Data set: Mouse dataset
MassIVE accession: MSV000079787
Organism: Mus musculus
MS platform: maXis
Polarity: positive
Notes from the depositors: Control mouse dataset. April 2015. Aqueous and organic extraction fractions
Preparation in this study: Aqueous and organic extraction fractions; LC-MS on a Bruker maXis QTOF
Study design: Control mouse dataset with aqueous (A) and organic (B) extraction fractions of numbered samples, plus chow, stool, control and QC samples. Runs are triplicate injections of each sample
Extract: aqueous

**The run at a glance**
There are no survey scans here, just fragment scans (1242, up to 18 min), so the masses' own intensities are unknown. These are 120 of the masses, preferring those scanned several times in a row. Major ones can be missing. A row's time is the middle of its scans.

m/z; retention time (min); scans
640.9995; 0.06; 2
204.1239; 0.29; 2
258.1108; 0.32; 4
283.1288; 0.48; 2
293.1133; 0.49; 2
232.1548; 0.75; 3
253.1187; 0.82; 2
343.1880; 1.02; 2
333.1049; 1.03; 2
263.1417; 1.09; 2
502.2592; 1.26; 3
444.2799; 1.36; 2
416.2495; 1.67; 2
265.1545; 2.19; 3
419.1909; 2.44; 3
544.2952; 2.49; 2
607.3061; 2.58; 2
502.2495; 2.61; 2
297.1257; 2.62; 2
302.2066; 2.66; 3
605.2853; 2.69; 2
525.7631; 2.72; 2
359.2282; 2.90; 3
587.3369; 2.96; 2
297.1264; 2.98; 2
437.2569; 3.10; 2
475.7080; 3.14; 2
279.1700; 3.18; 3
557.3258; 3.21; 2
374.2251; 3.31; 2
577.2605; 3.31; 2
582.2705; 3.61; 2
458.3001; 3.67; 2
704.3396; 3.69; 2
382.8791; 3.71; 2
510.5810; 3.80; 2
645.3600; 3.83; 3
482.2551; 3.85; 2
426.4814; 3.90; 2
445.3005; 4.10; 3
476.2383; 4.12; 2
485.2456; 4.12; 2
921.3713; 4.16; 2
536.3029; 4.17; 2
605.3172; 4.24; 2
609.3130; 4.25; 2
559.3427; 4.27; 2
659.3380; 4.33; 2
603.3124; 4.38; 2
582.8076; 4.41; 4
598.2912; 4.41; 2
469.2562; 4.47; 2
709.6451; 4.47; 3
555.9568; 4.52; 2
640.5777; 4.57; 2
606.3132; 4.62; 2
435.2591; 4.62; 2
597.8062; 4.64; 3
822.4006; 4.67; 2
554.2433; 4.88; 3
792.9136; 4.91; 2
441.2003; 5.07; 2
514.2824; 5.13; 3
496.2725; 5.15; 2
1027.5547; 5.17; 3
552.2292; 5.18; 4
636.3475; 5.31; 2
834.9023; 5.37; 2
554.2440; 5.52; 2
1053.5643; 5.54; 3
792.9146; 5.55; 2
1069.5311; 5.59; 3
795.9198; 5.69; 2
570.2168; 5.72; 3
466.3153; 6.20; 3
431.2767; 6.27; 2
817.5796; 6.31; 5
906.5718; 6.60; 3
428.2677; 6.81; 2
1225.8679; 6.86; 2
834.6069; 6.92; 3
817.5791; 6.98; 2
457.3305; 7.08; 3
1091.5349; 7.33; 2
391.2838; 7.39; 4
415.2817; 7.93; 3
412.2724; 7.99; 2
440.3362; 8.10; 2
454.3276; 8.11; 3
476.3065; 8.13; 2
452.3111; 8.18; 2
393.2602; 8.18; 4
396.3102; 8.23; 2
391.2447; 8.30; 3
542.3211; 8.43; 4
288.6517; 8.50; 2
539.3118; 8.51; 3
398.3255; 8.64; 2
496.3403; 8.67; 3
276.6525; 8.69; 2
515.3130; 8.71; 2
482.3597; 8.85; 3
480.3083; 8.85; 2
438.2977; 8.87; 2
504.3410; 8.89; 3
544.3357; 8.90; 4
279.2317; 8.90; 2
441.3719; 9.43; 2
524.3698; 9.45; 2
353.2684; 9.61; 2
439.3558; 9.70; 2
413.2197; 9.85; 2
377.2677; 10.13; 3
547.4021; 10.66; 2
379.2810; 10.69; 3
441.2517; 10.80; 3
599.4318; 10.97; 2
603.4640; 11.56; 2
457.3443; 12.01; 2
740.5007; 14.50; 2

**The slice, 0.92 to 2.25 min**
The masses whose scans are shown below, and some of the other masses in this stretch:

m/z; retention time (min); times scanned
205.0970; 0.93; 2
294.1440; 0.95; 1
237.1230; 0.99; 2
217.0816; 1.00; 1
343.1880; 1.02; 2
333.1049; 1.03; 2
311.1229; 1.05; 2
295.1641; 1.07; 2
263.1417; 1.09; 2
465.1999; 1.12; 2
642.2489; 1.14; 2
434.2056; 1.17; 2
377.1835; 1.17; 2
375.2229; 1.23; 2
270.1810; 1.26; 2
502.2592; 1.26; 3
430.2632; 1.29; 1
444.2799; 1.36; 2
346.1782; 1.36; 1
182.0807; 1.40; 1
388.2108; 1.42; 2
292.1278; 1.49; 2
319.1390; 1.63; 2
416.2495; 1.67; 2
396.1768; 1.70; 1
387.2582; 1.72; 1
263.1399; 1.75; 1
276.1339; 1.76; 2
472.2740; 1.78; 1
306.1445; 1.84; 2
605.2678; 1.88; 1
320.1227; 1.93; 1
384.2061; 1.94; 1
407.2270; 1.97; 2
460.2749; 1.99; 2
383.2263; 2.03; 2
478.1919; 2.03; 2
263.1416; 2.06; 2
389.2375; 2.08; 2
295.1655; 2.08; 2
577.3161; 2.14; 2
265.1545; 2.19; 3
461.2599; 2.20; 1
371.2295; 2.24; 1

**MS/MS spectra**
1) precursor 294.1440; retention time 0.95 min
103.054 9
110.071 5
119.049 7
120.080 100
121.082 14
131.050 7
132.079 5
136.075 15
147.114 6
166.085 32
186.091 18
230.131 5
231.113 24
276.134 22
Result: Tentatively Gln-Phe, NC(=O)CCC(N)C(=O)NC(Cc1ccccc1)C(=O)O or a related isomer (C14H19N3O4, [M+H]+). Likely class: Carboxylic acids and derivatives.
Peak formulas, by exact mass:
- 276.134 C14H18N3O3+
- 231.113 C13H15N2O2+
- 186.091 C12H12NO+
- 166.085 C9H12NO2+
- 147.114 C6H15N2O2+
- 136.075 C8H10NO+
- 132.079 C9H10N+
- 131.050 C9H7O+
- 120.080 C8H10N+
- 119.049 C8H7O+
- 110.071 C5H8N3+
- 103.054 C8H7+

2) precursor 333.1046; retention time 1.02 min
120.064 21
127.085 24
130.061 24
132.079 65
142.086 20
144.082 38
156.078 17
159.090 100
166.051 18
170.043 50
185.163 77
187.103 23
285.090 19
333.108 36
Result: [M+Na]+ of C14H18N2O6, probably Glutamyltyrosine, NC(CCC(=O)NC(Cc1ccc(O)cc1)C(=O)O)C(=O)O. Likely class: Carboxylic acids and derivatives. This ion alone may not settle the call.
Peak formulas, by exact mass:
- 333.108 C14H18N2NaO6+ precursor
- 156.078 C9H11NNa+
- 144.082 C10H10N+
- 142.086 C7H12NO2+
- 132.079 C7H11NNa+
- 130.061 C7H9NNa+

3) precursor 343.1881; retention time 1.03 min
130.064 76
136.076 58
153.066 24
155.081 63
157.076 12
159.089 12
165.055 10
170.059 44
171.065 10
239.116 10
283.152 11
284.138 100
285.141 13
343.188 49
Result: Best ion formula, uncertain: C17H23N6O2+. This scan alone may not settle the call.
Candidates for C17H22N6O2 [M+H]+, with the chance of each:
- 0.25 NC(N)=NCCCC1NC(=O)C(Cc2c[nH]c3ccccc23)NC1=O
- 0.75 other
Peak formulas, by exact mass:
- 343.188 C17H23N6O2+ precursor
- 284.138 C16H18N3O2+
- 283.152 C16H19N4O+
- 170.059 C11H8NO+
- 157.076 C10H9N2+
- 155.081 C7H11N2O2+
- 153.066 C7H9N2O2+
- 136.076 C8H10NO+
- 130.064 C9H8N+

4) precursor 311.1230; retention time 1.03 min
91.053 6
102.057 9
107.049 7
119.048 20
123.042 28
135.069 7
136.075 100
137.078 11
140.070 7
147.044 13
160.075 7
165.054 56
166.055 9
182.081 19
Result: Comes out with scan 2, and the two masses fit one molecule, C14H18N2O6, as [M+Na]+ there and [M+H]+ here. [M+H]+ of C14H18N2O6, probably Glutamyltyrosine, NC(CCC(=O)NC(Cc1ccc(O)cc1)C(=O)O)C(=O)O. Likely class: Carboxylic acids and derivatives.
Candidates for C14H18N2O6 [M+H]+, with the chance of each:
- 0.88 Glutamyltyrosine, NC(CCC(=O)NC(Cc1ccc(O)cc1)C(=O)O)C(=O)O
- 0.12 other
Peak formulas, by exact mass:
- 182.081 C9H12NO3+ (*NC(Cc1ccc(O)cc1)C(=O)O)
- 165.054 C9H9O3+ (*C(Cc1ccc(O)cc1)C(=O)O)
- 160.075 C10H10NO+
- 147.044 C9H7O2+
- 140.070 C7H10NO2+
- 136.075 C8H10NO+ tyrosine immonium
- 123.042 C7H7O2+
- 119.048 C8H7O+
- 107.049 C7H7O+ hydroxybenzyl
- 91.053 C7H7+ benzyl/tropylium

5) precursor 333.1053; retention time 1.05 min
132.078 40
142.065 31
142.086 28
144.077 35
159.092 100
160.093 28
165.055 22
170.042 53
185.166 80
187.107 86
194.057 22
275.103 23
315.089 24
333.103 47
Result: [M+Na]+ of C14H18N2O6, probably Glutamyltyrosine, NC(CCC(=O)NC(Cc1ccc(O)cc1)C(=O)O)C(=O)O. Likely class: Carboxylic acids and derivatives. This ion alone may not settle the call.
Peak formulas, by exact mass:
- 333.103 C14H18N2NaO6+ precursor
- 275.103 C14H15N2O4+
- 194.057 C11H9NNaO+
- 170.042 C5H9NNaO4+
- 165.055 C9H9O3+ (*C(Cc1ccc(O)cc1)C(=O)O)
- 159.092 C10H11N2+
- 144.077 C8H11NNa+
- 142.086 C7H12NO2+
- 142.065 C10H8N+
- 132.078 C7H11NNa+

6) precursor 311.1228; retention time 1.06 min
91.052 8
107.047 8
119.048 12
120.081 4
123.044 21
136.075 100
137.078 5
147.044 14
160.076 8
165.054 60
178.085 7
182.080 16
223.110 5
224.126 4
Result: Appears at about the same time as scan 2, and the two masses fit one molecule, C14H18N2O6, as [M+Na]+ there and [M+H]+ here. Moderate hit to Glutamyltyrosine, C(Cc1ccc(O)cc1)(NC(=O)CCC(N)C(=O)O)C(=O)O; C14H18N2O6 as [M+H]+. The formula is firmer than the structure. Class: Organic acids and derivatives > Carboxylic acids and derivatives.
Peak formulas, by exact mass:
- 182.080 C9H12NO3+
- 165.054 C9H9O3+
- 147.044 C9H7O2+
- 136.075 C8H10NO+
- 123.044 C7H7O2+
- 119.048 C8H7O+

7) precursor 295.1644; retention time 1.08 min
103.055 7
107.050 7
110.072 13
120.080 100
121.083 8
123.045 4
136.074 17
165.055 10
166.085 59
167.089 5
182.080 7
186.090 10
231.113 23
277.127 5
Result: Best ion formula, uncertain: C15H23N2O4+.
Candidates for C15H22N2O4 [M+H]+, with the chance of each:
- 0.07 H-Leu-Tyr-OH, CC(C)CC(N)C(=O)NC(Cc1ccc(O)cc1)C(=O)O
- 0.06 2-(6-aminohexanoylamino)-3-(4-hydroxyphenyl)propanoic acid, NCCCCCC(=O)NC(Cc1ccc(O)cc1)C(=O)O
- 0.87 other
Peak formulas, by exact mass:
- 231.113 C13H15N2O2+
- 186.090 C12H12NO+
- 182.080 C9H12NO3+
- 166.085 C9H12NO2+
- 165.055 C9H9O3+
- 136.074 C8H10NO+
- 120.080 C8H10N+
- 103.055 C8H7+

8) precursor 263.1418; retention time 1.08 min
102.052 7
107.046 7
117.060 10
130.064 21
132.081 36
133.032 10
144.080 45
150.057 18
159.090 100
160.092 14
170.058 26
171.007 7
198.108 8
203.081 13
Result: Candidate ion formulas, none certain: C11H23N2O3S+ 0.34. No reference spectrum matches.

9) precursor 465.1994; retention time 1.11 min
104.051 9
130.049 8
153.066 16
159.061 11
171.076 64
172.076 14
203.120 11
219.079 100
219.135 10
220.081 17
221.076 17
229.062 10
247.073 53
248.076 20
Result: Ion C18H33N4O8S+, likely [M+H]+ of C18H32N4O8S; structure open.
Candidates for C18H32N4O8S [M+H]+, with the chance of each:
- 0.11 CSCCC(NC(=O)C(N)CC(=O)O)C(=O)NC(C(=O)NC(C(=O)O)C(C)O)C(C)C (in silico)
- 0.03 CSCCC(NC(=O)C(N)CC(=O)O)C(=O)NC(C(=O)NC(C(=O)O)C(C)C)C(C)O (in silico)
- 0.86 other
Peak formulas, by exact mass:
- 203.120 C9H19N2OS+
- 172.076 C11H10NO+
- 171.076 C7H11N2O3+
- 153.066 C7H9N2O2+
- 130.049 C5H8NO3+

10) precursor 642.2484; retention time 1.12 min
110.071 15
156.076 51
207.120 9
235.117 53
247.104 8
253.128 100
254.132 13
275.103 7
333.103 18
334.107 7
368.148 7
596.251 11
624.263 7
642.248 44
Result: Ion C29H36N7O10+, likely [M+H]+ of C29H35N7O10; structure open. Likely class: Polypeptides.
Candidates for C29H35N7O10 [M+H]+, with the chance of each:
- 0.22 O=C(O)CC(NC(=O)C(Cc1ccc(O)cc1)NC(=O)C1CCC(=O)N1)C(=O)N1CCCC1C(=O)NC(Cc1cnc[nH]1)C(=O)O (in silico)
- 0.78 other
Peak formulas, by exact mass:
- 642.248 C29H36N7O10+ precursor
- 156.076 C6H10N3O2+
- 110.071 C5H8N3+

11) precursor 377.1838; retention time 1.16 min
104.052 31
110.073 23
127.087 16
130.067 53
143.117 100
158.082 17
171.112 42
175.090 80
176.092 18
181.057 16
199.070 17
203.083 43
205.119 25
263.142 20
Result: By mass alone: 127.087 C6H11N2O+. Formula: undetermined. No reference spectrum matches.

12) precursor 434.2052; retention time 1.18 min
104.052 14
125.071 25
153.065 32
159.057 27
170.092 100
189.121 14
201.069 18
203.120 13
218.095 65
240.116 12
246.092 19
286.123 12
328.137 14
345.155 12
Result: Ion C17H32N5O6S+, likely [M+H]+ of C17H31N5O6S; structure open.
Candidates for C17H31N5O6S [M+H]+, with the chance of each:
- 0.18 CSCCC(NC(=O)C(N)CC(N)=O)C(=O)NC(C(=O)NC(C)C(=O)O)C(C)C (in silico)
- 0.82 other
Peak formulas, by exact mass:
- 240.116 C11H18N3OS+
- 203.120 C9H19N2OS+
- 170.092 C7H12N3O2+
- 159.057 C6H11N2OS+
- 153.065 C7H9N2O2+
- 125.071 C6H9N2O+
- 104.052 C4H10NS+

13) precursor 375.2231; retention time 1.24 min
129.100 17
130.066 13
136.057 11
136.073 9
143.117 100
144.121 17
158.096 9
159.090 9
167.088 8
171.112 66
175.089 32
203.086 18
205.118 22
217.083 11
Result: By mass alone: 158.096 C11H12N+, 130.066 C9H8N+. Formula: undetermined. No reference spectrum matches.

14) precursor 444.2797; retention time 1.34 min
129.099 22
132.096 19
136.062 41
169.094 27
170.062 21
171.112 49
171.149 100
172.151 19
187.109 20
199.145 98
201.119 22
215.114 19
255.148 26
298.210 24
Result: Formula: undetermined. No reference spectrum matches.

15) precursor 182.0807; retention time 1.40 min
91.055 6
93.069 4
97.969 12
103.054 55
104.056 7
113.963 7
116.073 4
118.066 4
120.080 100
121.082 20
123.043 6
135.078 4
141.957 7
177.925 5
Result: Candidate ion formulas, none certain: C9H12NO3+ 0.72. The first would be C9H11NO3 as [M+H]+. Under C9H12NO3+: fragment formulas: 123.043 C7H7O2+, 120.080 C8H10N+, 118.066 C8H8N+, 103.054 C8H7+, 93.069 C7H9+, 91.055 C7H7+. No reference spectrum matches.

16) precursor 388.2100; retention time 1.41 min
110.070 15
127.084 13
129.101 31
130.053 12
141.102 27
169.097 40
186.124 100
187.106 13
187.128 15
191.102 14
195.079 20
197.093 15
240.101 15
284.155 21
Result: Formula: undetermined. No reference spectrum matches.

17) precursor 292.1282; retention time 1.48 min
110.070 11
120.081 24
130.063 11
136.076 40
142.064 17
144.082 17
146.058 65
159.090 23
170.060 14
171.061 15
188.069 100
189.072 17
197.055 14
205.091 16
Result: Best ion formula, uncertain: C14H18N3O4+.
Candidates for C14H17N3O4 [M+H]+, with the chance of each:
- 0.39 NC(CO)C(=O)NC(Cc1c[nH]c2ccccc12)C(=O)O
- 0.61 other
Peak formulas, by exact mass:
- 197.055 C8H9N2O4+
- 188.069 C11H10NO2+
- 170.060 C11H8NO+
- 159.090 C10H11N2+
- 142.064 C10H8N+
- 136.076 C8H10NO+
- 120.081 C8H10N+
- 110.070 C5H8N3+

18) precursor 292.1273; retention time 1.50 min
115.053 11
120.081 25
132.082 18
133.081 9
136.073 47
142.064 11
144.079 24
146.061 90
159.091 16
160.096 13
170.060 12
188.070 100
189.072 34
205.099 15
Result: Tentatively NC(CO)C(=O)NC(Cc1c[nH]c2ccccc12)C(=O)O or a related isomer (C14H17N3O4, [M+H]+). Likely class: Carboxylic acids and derivatives.
Peak formulas, by exact mass:
- 188.070 C11H10NO2+
- 170.060 C11H8NO+
- 160.096 C7H14NO3+
- 159.091 C10H11N2+
- 146.061 C9H8NO+
- 142.064 C10H8N+
- 120.081 C8H10N+
- 115.053 C9H7+

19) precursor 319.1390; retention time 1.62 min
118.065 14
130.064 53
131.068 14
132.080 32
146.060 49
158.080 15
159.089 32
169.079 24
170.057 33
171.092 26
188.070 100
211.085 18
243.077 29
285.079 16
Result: Tentatively Asn-Trp, NC(=O)CC(N)C(=O)NC(Cc1c[nH]c2ccccc12)C(=O)O or a related isomer (C15H18N4O4, [M+H]+). Likely class: Carboxylic acids and derivatives.
Peak formulas, by exact mass:
- 243.077 C13H11N2O3+
- 211.085 C13H11N2O+
- 188.070 C11H10NO2+
- 171.092 C11H11N2+
- 158.080 C7H12NO3+
- 146.060 C9H8NO+
- 132.080 C9H10N+
- 130.064 C9H8N+
- 118.065 C8H8N+

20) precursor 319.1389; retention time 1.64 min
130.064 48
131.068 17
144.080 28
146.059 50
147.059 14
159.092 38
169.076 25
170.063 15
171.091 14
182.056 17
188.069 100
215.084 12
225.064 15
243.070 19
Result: Likely Asn-Trp, NC(=O)CC(N)C(=O)NC(Cc1c[nH]c2ccccc12)C(=O)O or a close isomer (C15H18N4O4, [M+H]+). Likely class: Carboxylic acids and derivatives.
Peak formulas, by exact mass:
- 225.064 C13H9N2O2+
- 188.069 C11H10NO2+
- 182.056 C7H8N3O3+
- 171.091 C11H11N2+
- 169.076 C11H9N2+
- 159.092 C10H11N2+
- 146.059 C9H8NO+
- 144.080 C10H10N+
- 130.064 C9H8N+

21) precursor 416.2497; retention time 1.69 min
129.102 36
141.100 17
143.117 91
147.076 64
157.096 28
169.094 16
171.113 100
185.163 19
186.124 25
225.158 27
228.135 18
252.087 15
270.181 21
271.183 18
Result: Best ion formula, uncertain: C18H34N5O6+. This scan alone may not settle the call.
Peak formulas, by exact mass:
- 270.181 C13H24N3O3+
- 228.135 C10H18N3O3+
- 225.158 C12H21N2O2+
- 171.113 C8H15N2O2+
- 157.096 C7H13N2O2+
- 147.076 C5H11N2O3+
- 143.117 C7H15N2O+
- 129.102 C6H13N2O+

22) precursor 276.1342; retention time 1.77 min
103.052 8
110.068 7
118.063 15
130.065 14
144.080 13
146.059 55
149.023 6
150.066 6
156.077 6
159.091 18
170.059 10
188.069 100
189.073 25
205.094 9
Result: Tentatively Alanyl-tryptophan, CC(N)C(=O)NC(Cc1c[nH]c2ccccc12)C(=O)O or a related isomer (C14H17N3O3, [M+H]+). Likely class: Carboxylic acids and derivatives.
Peak formulas, by exact mass:
- 188.069 C11H10NO2+
- 170.059 C11H8NO+
- 159.091 C10H11N2+
- 156.077 C6H10N3O2+
- 150.066 C7H8N3O+
- 149.023 C8H5O3+
- 146.059 C9H8NO+
- 144.080 C10H10N+
- 130.065 C9H8N+
- 118.063 C8H8N+

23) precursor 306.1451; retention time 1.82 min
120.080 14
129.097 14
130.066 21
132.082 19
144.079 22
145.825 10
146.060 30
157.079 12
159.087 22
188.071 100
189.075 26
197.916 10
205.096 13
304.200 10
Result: Best ion formula, uncertain: C15H20N3O4+. Likely class: Carboxylic acids and derivatives.
Peak formulas, by exact mass:
- 205.096 C11H13N2O2+
- 188.071 C11H10NO2+
- 146.060 C9H8NO+
- 144.079 C10H10N+
- 132.082 C9H10N+
- 130.066 C9H8N+
- 120.080 C8H10N+

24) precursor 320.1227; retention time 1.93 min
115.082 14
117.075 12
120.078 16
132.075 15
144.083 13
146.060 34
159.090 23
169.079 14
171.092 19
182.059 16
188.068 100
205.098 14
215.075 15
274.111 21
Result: Best ion formula, uncertain: C15H18N3O5+. Likely class: Carboxylic acids and derivatives.
Candidates for C15H17N3O5 [M+H]+, with the chance of each:
- 0.16 aspartyltryptophan, NC(CC(=O)O)C(=O)NC(Cc1c[nH]c2ccccc12)C(=O)O
- 0.10 O=C(CCC(=O)NC(Cc1c[nH]c2ccccc12)C(=O)O)NO
- 0.05 NC(CC(=O)NC(Cc1c[nH]c2ccccc12)C(=O)O)C(=O)O
- 0.04 COC(=O)NCC(=O)NC(Cc1c[nH]c2ccccc12)C(=O)O
- 0.65 other
Peak formulas, by exact mass:
- 205.098 C11H13N2O2+
- 182.059 C12H8NO+
- 171.092 C11H11N2+
- 159.090 C10H11N2+
- 146.060 C9H8NO+
- 132.075 C4H10N3O2+

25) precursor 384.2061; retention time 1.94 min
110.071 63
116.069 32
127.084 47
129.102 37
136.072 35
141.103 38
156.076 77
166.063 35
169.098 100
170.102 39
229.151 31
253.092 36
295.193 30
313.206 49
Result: By mass alone: 141.103 C7H13N2O+, 116.069 C5H10NO2+. Formula: undetermined. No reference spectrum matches.

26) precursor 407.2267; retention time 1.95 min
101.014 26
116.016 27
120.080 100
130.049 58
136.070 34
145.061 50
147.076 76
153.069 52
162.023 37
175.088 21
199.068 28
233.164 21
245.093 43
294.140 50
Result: Best ion formula, uncertain: C20H31N4O5+. This scan alone may not settle the call.
Candidates for C20H30N4O5 [M+H]+, with the chance of each:
- 0.15 Phe-Leu-Gln, CC(C)CC(NC(=O)C(N)Cc1ccccc1)C(=O)NC(CCC(N)=O)C(=O)O
- 0.10 Leu-Phe-Gln, CC(C)CC(N)C(=O)NC(Cc1ccccc1)C(=O)NC(CCC(N)=O)C(=O)O
- 0.07 Phe-Ile-Gln, CCC(C)C(NC(=O)C(N)Cc1ccccc1)C(=O)NC(CCC(N)=O)C(=O)O
- 0.07 Ile-Phe-Gln, CCC(C)C(N)C(=O)NC(Cc1ccccc1)C(=O)NC(CCC(N)=O)C(=O)O
- 0.61 other
Peak formulas, by exact mass:
- 233.164 C14H21N2O+
- 175.088 C10H11N2O+
- 153.069 C12H9+
- 147.076 C5H11N2O3+
- 145.061 C5H9N2O3+
- 136.070 C3H10N3O3+
- 130.049 C5H8NO3+
- 120.080 C8H10N+

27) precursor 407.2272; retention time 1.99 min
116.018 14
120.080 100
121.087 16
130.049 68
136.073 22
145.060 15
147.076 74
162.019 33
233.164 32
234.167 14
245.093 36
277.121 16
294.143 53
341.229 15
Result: Best ion formula, uncertain: C20H31N4O5+.
Candidates for C20H30N4O5 [M+H]+, with the chance of each:
- 0.20 Phe-Leu-Gln, CC(C)CC(NC(=O)C(N)Cc1ccccc1)C(=O)NC(CCC(N)=O)C(=O)O
- 0.15 Leu-Phe-Gln, CC(C)CC(N)C(=O)NC(Cc1ccccc1)C(=O)NC(CCC(N)=O)C(=O)O
- 0.10 Phe-Ile-Gln, CCC(C)C(NC(=O)C(N)Cc1ccccc1)C(=O)NC(CCC(N)=O)C(=O)O
- 0.09 Ile-Phe-Gln, CCC(C)C(N)C(=O)NC(Cc1ccccc1)C(=O)NC(CCC(N)=O)C(=O)O
- 0.46 other
Peak formulas, by exact mass:
- 294.143 C14H20N3O4+
- 233.164 C14H21N2O+
- 147.076 C5H11N2O3+
- 145.060 C5H9N2O3+
- 130.049 C5H8NO3+
- 120.080 C8H10N+

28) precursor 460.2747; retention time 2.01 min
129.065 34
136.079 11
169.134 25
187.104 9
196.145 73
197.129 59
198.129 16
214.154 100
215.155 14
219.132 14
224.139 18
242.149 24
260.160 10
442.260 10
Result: Ion C20H38N5O7+, likely [M+H]+ of C20H37N5O7; structure open.
Peak formulas, by exact mass:
- 260.160 C11H22N3O4+
- 242.149 C11H20N3O3+
- 224.139 C11H18N3O2+
- 214.154 C10H20N3O2+
- 197.129 C10H17N2O2+
- 196.145 C10H18N3O+
- 169.134 C9H17N2O+
- 129.065 C5H9N2O2+

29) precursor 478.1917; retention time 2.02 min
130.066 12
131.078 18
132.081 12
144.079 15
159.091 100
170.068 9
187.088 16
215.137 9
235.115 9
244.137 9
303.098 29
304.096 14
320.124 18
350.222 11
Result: By mass alone: 132.081 C9H10N+, 130.066 C9H8N+. Formula: undetermined. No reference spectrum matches.

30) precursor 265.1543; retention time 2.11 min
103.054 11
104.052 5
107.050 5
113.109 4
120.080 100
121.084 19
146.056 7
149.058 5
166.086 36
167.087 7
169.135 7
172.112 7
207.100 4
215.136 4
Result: Ion C14H21N2O3+, likely [M+H]+ of C14H20N2O3; structure open. Likely class: Carboxylic acids and derivatives.
Candidates for C14H20N2O3 [M+H]+, with the chance of each:
- 0.06 Valylphenylalanine, CC(C)C(N)C(=O)NC(Cc1ccccc1)C(=O)O
- 0.06 2-(5-aminopentanoylamino)-3-phenylpropanoic acid, NCCCCC(=O)NC(Cc1ccccc1)C(=O)O
- 0.88 other
Peak formulas, by exact mass:
- 207.100 C12H15O3+
- 172.112 C12H14N+
- 167.087 C13H11+
- 166.086 C9H12NO2+
- 120.080 C8H10N+
- 107.050 C7H7O+
- 103.054 C8H7+

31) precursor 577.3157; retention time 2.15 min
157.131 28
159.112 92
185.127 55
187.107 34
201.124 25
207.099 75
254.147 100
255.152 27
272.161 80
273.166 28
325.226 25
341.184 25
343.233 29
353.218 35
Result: Ion C24H45N6O10+, likely [M+H]+ of C24H44N6O10; structure open. Likely class: Polypeptides.
Peak formulas, by exact mass:
- 343.233 C16H31N4O4+
- 325.226 C21H29N2O+
- 272.161 C12H22N3O4+
- 201.124 C9H17N2O3+
- 187.107 C8H15N2O3+
- 159.112 C7H15N2O2+

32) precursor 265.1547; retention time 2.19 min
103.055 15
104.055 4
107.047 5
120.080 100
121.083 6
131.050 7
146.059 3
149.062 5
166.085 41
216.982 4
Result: Tentatively 2-(5-aminopentanoylamino)-3-phenylpropanoic acid, NCCCCC(=O)NC(Cc1ccccc1)C(=O)O or a related isomer (C14H20N2O3, [M+H]+). Likely class: Carboxylic acids and derivatives.
Candidates for C14H20N2O3 [M+H]+, with the chance of each:
- 0.23 2-(5-aminopentanoylamino)-3-phenylpropanoic acid, NCCCCC(=O)NC(Cc1ccccc1)C(=O)O
- 0.11 2-(4-aminopentanoylamino)-3-phenylpropanoic acid, CC(N)CCC(=O)NC(Cc1ccccc1)C(=O)O
- 0.04 2-[(4-amino-2-methylbutanoyl)amino]-3-phenylpropanoic acid, CC(CCN)C(=O)NC(Cc1ccccc1)C(=O)O
- 0.62 other
Peak formulas, by exact mass:
- 166.085 C9H12NO2+
- 131.050 C9H7O+
- 120.080 C8H10N+
- 103.055 C8H7+

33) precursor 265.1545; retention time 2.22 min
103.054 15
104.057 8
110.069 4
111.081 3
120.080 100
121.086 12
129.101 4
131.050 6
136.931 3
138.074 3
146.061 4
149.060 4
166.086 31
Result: Ion C14H21N2O3+, likely [M+H]+ of C14H20N2O3; structure open.
Candidates for C14H20N2O3 [M+H]+, with the chance of each:
- 0.10 2-(5-aminopentanoylamino)-3-phenylpropanoic acid, NCCCCC(=O)NC(Cc1ccccc1)C(=O)O
- 0.06 2-(3-aminopentanoylamino)-3-phenylpropanoic acid, CCC(N)CC(=O)NC(Cc1ccccc1)C(=O)O
- 0.84 other
Peak formulas, by exact mass:
- 166.086 C9H12NO2+
- 149.060 C9H9O2+
- 146.061 C9H8NO+
- 129.101 C6H13N2O+
- 120.080 C8H10N+
- 103.054 C8H7+

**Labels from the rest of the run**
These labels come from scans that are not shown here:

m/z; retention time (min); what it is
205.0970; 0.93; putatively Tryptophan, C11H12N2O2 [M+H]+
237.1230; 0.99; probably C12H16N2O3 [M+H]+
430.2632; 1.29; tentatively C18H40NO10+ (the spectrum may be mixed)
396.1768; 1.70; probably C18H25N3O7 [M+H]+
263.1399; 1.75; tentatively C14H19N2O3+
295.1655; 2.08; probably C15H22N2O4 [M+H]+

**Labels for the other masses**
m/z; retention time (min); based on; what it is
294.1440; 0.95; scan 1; tentatively Gln-Phe or an isomer, C14H19N3O4 [M+H]+
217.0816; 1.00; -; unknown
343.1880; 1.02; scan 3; tentatively C17H23N6O2+
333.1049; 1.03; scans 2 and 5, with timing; probably [M+Na]+ of the molecule that gives 311.1229 (likely Glutamyltyrosine)
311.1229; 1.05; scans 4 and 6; likely Glutamyltyrosine, C14H18N2O6 [M+H]+
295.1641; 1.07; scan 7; tentatively C15H23N2O4+
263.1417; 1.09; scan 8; unknown
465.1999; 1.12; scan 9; probably C18H32N4O8S [M+H]+
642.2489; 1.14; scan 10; probably C29H35N7O10 [M+H]+
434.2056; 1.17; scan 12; probably C17H31N5O6S [M+H]+
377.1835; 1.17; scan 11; unknown
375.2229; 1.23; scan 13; unknown
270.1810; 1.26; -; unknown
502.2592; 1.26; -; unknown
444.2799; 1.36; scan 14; unknown
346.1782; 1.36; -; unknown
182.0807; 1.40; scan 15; unknown
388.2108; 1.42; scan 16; unknown
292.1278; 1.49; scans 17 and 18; tentatively NC(CO)C(=O)NC(Cc1c[nH]c2ccccc12)C(=O)O or an isomer, C14H17N3O4 [M+H]+
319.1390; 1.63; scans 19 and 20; likely Asn-Trp or an isomer, C15H18N4O4 [M+H]+
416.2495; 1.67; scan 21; tentatively C18H34N5O6+
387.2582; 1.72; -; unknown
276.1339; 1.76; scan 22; tentatively Alanyl-tryptophan or an isomer, C14H17N3O3 [M+H]+
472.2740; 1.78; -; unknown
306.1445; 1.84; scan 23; tentatively C15H20N3O4+
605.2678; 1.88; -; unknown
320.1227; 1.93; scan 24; tentatively C15H18N3O5+
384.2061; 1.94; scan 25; unknown
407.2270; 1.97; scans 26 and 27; tentatively C20H31N4O5+
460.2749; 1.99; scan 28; probably C20H37N5O7 [M+H]+
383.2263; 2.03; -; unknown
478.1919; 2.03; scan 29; unknown
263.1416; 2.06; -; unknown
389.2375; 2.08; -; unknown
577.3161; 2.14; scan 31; probably C24H44N6O10 [M+H]+
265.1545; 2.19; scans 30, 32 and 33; tentatively 2-(5-aminopentanoylamino)-3-phenylpropanoic acid or an isomer, C14H20N2O3 [M+H]+
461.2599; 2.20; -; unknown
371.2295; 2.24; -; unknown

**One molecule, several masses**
- At 1.05 min, 2 masses probably come from one molecule, likely Glutamyltyrosine (C14H18N2O6): 311.1229 [M+H]+ and 333.1049 [M+Na]+.